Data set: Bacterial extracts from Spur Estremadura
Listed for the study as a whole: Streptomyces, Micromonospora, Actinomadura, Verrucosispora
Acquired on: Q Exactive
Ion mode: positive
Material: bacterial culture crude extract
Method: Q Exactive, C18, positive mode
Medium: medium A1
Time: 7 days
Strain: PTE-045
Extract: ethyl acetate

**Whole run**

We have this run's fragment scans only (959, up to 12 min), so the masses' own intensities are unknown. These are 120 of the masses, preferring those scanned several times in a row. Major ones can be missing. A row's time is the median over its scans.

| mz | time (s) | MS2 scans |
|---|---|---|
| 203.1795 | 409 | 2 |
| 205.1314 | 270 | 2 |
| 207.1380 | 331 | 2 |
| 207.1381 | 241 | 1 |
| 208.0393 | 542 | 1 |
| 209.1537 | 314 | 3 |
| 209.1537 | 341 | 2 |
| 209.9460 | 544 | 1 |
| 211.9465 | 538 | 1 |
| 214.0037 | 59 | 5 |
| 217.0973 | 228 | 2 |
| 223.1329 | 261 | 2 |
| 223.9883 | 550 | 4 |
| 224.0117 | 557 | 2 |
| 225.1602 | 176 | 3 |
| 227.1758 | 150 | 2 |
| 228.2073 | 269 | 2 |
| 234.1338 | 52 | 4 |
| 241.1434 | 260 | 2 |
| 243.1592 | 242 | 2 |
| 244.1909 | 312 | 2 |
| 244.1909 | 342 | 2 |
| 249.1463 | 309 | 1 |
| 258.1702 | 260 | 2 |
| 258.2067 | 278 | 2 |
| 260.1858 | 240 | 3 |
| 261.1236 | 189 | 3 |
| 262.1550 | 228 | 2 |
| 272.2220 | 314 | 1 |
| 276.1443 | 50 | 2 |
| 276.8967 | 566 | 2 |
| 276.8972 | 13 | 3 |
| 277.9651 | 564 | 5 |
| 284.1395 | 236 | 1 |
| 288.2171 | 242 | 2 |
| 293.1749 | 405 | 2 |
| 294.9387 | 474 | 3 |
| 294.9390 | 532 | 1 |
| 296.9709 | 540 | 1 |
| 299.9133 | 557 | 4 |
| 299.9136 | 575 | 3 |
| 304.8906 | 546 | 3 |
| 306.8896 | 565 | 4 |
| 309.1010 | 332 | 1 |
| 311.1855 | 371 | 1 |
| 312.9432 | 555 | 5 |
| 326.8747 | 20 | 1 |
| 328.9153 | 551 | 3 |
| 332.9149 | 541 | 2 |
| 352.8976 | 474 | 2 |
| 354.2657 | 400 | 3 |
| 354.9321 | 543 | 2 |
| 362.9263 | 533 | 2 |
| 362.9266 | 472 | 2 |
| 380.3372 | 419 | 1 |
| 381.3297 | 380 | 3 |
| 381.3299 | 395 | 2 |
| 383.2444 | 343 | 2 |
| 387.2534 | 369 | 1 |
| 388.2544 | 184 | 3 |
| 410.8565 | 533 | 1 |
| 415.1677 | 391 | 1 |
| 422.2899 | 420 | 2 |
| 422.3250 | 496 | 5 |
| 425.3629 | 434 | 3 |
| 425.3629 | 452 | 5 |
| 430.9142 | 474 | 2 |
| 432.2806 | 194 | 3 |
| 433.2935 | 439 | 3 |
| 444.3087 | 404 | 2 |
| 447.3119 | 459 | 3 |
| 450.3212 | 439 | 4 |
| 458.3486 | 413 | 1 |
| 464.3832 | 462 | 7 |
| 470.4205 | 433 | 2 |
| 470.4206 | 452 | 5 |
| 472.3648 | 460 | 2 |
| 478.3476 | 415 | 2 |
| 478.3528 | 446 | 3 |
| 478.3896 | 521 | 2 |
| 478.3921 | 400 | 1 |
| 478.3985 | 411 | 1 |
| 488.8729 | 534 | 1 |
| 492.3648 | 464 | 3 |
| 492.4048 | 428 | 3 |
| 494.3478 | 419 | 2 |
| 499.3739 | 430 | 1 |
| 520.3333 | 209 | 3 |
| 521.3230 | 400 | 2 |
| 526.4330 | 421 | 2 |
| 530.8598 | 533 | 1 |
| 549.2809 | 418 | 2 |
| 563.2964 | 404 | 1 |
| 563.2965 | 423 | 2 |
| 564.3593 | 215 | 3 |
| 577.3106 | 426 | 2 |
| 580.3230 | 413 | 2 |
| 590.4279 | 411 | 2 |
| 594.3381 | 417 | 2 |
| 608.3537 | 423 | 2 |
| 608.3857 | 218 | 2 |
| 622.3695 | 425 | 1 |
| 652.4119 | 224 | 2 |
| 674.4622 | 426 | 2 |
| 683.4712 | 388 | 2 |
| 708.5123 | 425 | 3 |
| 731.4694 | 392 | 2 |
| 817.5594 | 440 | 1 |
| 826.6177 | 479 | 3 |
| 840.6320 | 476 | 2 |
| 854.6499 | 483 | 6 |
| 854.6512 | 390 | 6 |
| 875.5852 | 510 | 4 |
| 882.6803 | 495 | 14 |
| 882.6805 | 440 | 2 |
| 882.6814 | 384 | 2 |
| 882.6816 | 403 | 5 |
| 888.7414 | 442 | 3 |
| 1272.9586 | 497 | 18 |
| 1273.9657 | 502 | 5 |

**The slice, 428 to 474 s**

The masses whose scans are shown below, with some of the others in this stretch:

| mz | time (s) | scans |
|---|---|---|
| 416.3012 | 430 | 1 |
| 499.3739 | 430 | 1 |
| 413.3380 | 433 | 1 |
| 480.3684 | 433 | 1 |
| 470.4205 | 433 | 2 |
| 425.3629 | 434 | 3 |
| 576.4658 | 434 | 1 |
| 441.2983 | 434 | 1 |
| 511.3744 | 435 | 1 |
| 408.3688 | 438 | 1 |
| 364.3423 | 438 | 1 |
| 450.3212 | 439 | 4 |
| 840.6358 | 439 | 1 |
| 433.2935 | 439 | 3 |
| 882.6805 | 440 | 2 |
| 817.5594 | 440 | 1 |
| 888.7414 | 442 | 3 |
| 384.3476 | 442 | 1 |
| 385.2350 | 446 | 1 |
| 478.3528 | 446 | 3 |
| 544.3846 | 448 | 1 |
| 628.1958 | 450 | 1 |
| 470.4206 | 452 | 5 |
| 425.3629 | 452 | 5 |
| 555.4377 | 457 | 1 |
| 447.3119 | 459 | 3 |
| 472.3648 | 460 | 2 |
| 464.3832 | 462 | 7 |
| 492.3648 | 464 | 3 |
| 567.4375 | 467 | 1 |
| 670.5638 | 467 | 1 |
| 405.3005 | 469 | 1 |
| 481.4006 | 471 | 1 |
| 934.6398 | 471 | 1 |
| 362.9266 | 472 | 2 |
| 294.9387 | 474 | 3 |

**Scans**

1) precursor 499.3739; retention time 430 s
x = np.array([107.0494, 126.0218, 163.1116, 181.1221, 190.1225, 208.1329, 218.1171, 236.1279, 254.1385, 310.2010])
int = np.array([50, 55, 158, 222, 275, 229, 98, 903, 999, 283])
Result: Best ion formula, uncertain: C27H51N2O6+.

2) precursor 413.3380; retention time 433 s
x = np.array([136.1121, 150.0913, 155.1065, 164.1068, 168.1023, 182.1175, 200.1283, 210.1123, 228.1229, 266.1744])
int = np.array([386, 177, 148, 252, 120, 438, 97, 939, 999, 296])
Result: Best ion formula, uncertain: C23H45N2O4+.

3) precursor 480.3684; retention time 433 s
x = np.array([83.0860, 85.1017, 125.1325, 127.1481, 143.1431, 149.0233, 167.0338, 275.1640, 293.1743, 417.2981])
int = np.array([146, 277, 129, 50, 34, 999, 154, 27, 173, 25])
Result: Peaks explained: 293.1743 C17H25O4+, 149.0233 C8H5O3+, 85.1017 C6H13+. C28H50NO5+; most likely C28H46O5 as [M+NH4]+. No structure assigned. Likely class: Benzene and substituted derivatives.

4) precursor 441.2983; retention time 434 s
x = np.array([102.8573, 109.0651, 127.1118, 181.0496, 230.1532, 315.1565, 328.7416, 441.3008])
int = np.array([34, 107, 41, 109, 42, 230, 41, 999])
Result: Best ion formula, uncertain: C28H41O4+. A better scan would help confirm this.

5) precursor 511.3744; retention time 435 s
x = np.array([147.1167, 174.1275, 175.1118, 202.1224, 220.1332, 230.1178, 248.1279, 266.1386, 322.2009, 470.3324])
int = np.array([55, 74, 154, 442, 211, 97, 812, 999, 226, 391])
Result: Small ions: 174.1275 C12H16N+, 147.1167 C11H15+. Tentative formulas, best first: C28H51N2O6+ 0.53.

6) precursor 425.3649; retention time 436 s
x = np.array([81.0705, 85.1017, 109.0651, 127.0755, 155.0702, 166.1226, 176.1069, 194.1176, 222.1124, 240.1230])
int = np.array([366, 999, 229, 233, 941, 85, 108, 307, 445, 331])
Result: [M+H]+ of C26H48O4, probably DINCH, CC(C)CCCCCCOC(=O)C1CCCCC1C(=O)OCCCCCCC(C)C. Likely class: Fatty Acyls. A better scan would help confirm this.
Possible structures for C26H48O4 [M+H]+ (probability):
- 73% DINCH, CC(C)CCCCCCOC(=O)C1CCCCC1C(=O)OCCCCCCC(C)C
- 3% dinonyl cyclohexane-1,2-dicarboxylate, CCCCCCCCCOC(=O)C1CCCCC1C(=O)OCCCCCCCCC
- 24% not listed

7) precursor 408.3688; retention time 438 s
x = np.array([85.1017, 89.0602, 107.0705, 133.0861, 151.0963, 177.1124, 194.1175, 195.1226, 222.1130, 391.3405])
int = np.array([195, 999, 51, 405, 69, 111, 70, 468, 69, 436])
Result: [M+NH4]+ of C22H46O5; a weak lead is 2-[2-[2-(2-tetradecoxyethoxy)ethoxy]ethoxy]ethanol, CCCCCCCCCCCCCCOCCOCCOCCOCCO or something close to it. Likely class: Organooxygen compounds.

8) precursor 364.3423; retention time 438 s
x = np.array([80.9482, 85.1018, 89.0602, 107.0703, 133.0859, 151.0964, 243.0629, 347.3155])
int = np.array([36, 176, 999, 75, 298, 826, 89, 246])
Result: Mass differences fit NH3 to 347.3155. [M+NH4]+ of C20H42O4; a weak lead is 2-[2-(2-tetradecoxyethoxy)ethoxy]ethanol, CCCCCCCCCCCCCCOCCOCCOCCO or something close to it.

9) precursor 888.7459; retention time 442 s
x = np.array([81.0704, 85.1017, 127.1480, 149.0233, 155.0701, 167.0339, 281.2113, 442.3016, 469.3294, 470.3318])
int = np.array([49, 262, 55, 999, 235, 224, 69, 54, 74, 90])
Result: Small ions: 155.0701 C8H11O3+, 127.1480 C9H19+, 85.1017 C6H13+.

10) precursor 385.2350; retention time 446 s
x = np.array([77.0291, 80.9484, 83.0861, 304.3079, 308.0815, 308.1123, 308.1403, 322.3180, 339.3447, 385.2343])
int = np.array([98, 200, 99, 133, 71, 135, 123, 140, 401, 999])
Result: Small ions: 83.0861 C6H11+.

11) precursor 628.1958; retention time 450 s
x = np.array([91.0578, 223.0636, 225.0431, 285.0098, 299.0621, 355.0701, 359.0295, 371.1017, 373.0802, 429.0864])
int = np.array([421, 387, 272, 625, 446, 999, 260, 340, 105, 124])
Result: Likely siloxane background ion.

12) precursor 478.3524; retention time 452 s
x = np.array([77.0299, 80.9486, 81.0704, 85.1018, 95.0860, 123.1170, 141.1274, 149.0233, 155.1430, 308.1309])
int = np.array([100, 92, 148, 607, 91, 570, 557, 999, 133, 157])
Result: Best ion formula, uncertain: C28H48NO5+.

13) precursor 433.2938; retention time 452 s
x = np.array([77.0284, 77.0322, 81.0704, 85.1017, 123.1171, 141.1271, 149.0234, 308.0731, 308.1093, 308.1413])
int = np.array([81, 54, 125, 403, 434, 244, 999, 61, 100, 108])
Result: Fragment formulas: 149.0234 C8H5O3+, 123.1171 C9H15+, 85.1017 C6H13+. C26H41O5+; most likely C26H40O5 as [M+H]+. No structure assigned. Likely class: Benzene and substituted derivatives.

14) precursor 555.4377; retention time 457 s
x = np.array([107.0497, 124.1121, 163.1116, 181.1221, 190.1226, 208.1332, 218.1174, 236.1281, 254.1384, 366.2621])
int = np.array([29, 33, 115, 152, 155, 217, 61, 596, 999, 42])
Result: Assigned product ions: 254.1384 C13H20NO4+, 236.1281 C13H18NO3+. Best ion formula, uncertain: C31H59N2O6+.

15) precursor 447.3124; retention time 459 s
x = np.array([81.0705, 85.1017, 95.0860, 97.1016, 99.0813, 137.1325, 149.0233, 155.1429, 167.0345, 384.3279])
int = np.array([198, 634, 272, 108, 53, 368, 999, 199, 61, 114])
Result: Fragments: 149.0233 C8H5O3+, 137.1325 C10H17+, 95.0860 C7H11+, 85.1017 C6H13+. C27H43O5+; most likely C27H42O5 as [M+H]+. No structure assigned.

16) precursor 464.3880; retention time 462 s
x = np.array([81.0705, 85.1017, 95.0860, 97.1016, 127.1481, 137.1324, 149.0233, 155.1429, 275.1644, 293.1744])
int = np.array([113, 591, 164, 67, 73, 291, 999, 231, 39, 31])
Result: Small ions: 155.1429 C10H19O+, 137.1324 C10H17+, 95.0860 C7H11+, 85.1017 C6H13+, 81.0705 C6H9+.

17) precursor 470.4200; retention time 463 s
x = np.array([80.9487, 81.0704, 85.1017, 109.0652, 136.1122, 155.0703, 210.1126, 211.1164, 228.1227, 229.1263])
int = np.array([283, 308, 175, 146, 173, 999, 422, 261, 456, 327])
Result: C28H56NO4+; most likely C28H52O4 as [M+NH4]+. No structure assigned. A better scan would help confirm this.
Possible structures for C28H52O4 [M+NH4]+ (probability):
- 12% bis(8-methylnonyl) cyclohexane-1,2-dicarboxylate, CC(C)CCCCCCCOC(=O)C1CCCCC1C(=O)OCCCCCCCC(C)C
- 7% didecyl cyclohexane-1,2-dicarboxylate, CCCCCCCCCCOC(=O)C1CCCCC1C(=O)OCCCCCCCCCC
- 3% bis(3,7-dimethyloctyl) cyclohexane-1,2-dicarboxylate, CC(C)CCCC(C)CCOC(=O)C1CCCCC1C(=O)OCCC(C)CCCC(C)C
- 78% not listed

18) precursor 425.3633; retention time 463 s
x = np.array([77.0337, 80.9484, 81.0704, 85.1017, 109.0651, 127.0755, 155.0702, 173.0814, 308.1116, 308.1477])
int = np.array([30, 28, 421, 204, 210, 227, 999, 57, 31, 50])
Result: [M+H]+ of C26H48O4, probably DINCH, CC(C)CCCCCCOC(=O)C1CCCCC1C(=O)OCCCCCCC(C)C. Likely class: Fatty Acyls.
Possible structures for C26H48O4 [M+H]+ (probability):
- 81% DINCH, CC(C)CCCCCCOC(=O)C1CCCCC1C(=O)OCCCCCCC(C)C
- 4% dinonyl cyclohexane-1,2-dicarboxylate, CCCCCCCCCOC(=O)C1CCCCC1C(=O)OCCCCCCCCC
- 15% not listed

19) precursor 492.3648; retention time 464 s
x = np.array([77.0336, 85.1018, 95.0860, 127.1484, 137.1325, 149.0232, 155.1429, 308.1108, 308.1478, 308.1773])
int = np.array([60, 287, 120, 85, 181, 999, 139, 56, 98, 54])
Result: Small ions: 155.1429 C10H19O+, 137.1325 C10H17+, 127.1484 C9H19+, 95.0860 C7H11+, 85.1018 C6H13+.

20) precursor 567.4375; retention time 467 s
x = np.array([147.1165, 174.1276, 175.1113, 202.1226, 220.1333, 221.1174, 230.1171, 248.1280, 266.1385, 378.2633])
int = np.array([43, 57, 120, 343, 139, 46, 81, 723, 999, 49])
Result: Fragment formulas: 266.1385 C14H20NO4+, 248.1280 C14H18NO3+, 220.1333 C13H18NO2+, 202.1226 C13H16NO+. Best ion formula, uncertain: C32H59N2O6+.

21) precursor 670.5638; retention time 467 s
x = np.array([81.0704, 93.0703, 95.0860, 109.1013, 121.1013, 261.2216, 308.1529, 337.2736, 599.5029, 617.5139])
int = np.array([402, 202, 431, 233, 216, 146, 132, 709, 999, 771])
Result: C39H76NO7+; most likely C39H72O7 as [M+NH4]+. No structure assigned.

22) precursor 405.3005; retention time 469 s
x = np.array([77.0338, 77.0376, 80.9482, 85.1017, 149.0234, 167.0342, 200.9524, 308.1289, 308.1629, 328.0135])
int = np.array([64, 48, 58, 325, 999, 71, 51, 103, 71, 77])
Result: Small ions: 85.1017 C6H13+. Tentative formulas, best first: C25H41O4+ 0.61. The first would be C25H40O4 as [M+H]+.

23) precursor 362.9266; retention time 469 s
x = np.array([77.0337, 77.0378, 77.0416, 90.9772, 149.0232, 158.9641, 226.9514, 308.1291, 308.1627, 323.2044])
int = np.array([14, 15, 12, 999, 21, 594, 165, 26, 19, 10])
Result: Likely salt cluster ion.

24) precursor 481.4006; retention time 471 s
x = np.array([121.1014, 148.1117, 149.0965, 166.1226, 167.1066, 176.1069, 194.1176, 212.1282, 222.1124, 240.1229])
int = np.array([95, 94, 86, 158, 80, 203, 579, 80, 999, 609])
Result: Fragment formulas: 240.1229 C12H18NO4+, 222.1124 C12H16NO3+, 194.1176 C11H16NO2+, 176.1069 C11H14NO+. C28H53N2O4+; most likely C28H49NO4 as [M+NH4]+. No structure assigned.

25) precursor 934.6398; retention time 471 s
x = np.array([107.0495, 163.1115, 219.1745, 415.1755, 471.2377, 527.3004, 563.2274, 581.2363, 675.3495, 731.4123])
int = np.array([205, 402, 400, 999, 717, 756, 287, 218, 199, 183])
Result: [M+NH4]+ of C56H84O10, probably CC(C)(C)c1cc(CCC(=O)OCC(CO)(COC(=O)CCc2cc(C(C)(C)C)c(O)c(C(C)(C)C)c2)COC(=O)CCc2cc(C(C)(C)C)c(O)c(C(C)(C)C)c2)cc(C(C)(C)C)c1O.
Possible structures for C56H84O10 [M+NH4]+ (probability):
- 74% CC(C)(C)c1cc(CCC(=O)OCC(CO)(COC(=O)CCc2cc(C(C)(C)C)c(O)c(C(C)(C)C)c2)COC(=O)CCc2cc(C(C)(C)C)c(O)c(C(C)(C)C)c2)cc(C(C)(C)C)c1O
- 26% not listed

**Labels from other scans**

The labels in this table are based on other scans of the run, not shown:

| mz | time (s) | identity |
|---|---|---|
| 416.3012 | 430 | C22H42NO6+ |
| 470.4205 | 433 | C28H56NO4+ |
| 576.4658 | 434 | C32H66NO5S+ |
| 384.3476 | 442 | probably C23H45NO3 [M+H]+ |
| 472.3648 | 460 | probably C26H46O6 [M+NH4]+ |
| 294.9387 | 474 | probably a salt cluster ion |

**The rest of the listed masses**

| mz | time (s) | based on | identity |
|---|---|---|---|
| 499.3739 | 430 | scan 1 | tentatively C27H51N2O6+ |
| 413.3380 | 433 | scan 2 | tentatively C23H45N2O4+ |
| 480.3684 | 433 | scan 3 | probably C28H46O5 [M+NH4]+ |
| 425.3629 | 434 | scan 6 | likely DINCH, C26H48O4 [M+H]+, usually a lab contaminant |
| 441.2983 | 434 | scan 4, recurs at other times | tentatively C28H41O4+ (perhaps background, or a peak's tail) |
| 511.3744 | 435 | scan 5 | unknown |
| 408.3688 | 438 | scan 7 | tentatively 2-[2-[2-(2-tetradecoxyethoxy)ethoxy]ethoxy]ethanol or an isomer, C22H46O5 [M+NH4]+, usually a lab contaminant |
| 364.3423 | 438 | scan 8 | tentatively 2-[2-(2-tetradecoxyethoxy)ethoxy]ethanol or an isomer, C20H42O4 [M+NH4]+, usually a lab contaminant |
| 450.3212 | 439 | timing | probably [M+NH4]+ of the molecule that gives 433.2935 (C26H40O5) |
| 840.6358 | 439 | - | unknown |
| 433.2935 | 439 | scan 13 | probably C26H40O5 [M+H]+ |
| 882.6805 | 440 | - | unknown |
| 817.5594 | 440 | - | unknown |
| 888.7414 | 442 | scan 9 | unknown |
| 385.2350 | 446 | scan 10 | unknown |
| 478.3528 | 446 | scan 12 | tentatively C28H48NO5+ |
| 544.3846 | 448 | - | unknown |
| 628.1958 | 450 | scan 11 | probably a siloxane background ion |
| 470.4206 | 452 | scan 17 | probably C28H52O4 [M+NH4]+ |
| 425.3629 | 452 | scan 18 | likely DINCH, C26H48O4 [M+H]+, usually a lab contaminant |
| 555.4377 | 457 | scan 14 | tentatively C31H59N2O6+ |
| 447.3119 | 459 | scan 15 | probably C27H42O5 [M+H]+ |
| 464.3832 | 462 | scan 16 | unknown |
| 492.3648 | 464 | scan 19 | unknown |
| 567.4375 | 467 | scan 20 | tentatively C32H59N2O6+ |
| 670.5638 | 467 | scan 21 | probably C39H72O7 [M+NH4]+ |
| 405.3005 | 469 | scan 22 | unknown |
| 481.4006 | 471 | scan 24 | probably C28H49NO4 [M+NH4]+ |
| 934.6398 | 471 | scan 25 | likely CC(C)(C)c1cc(CCC(=O)OCC(CO)(COC(=O)CCc2cc(C(C)(C)C)c(O)c(C(C)(C)C)c2)COC(=O)CCc2cc(C(C)(C)C)c(O)c(C(C)(C)C)c2)cc(C(C)(C)C)c1O, C56H84O10 [M+NH4]+, usually a lab contaminant |
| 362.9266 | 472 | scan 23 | probably a salt cluster ion |

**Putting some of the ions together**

- At 439 s, 2 masses probably come from one molecule, C26H40O5: 433.2935 [M+H]+ and 450.3212 [M+NH4]+.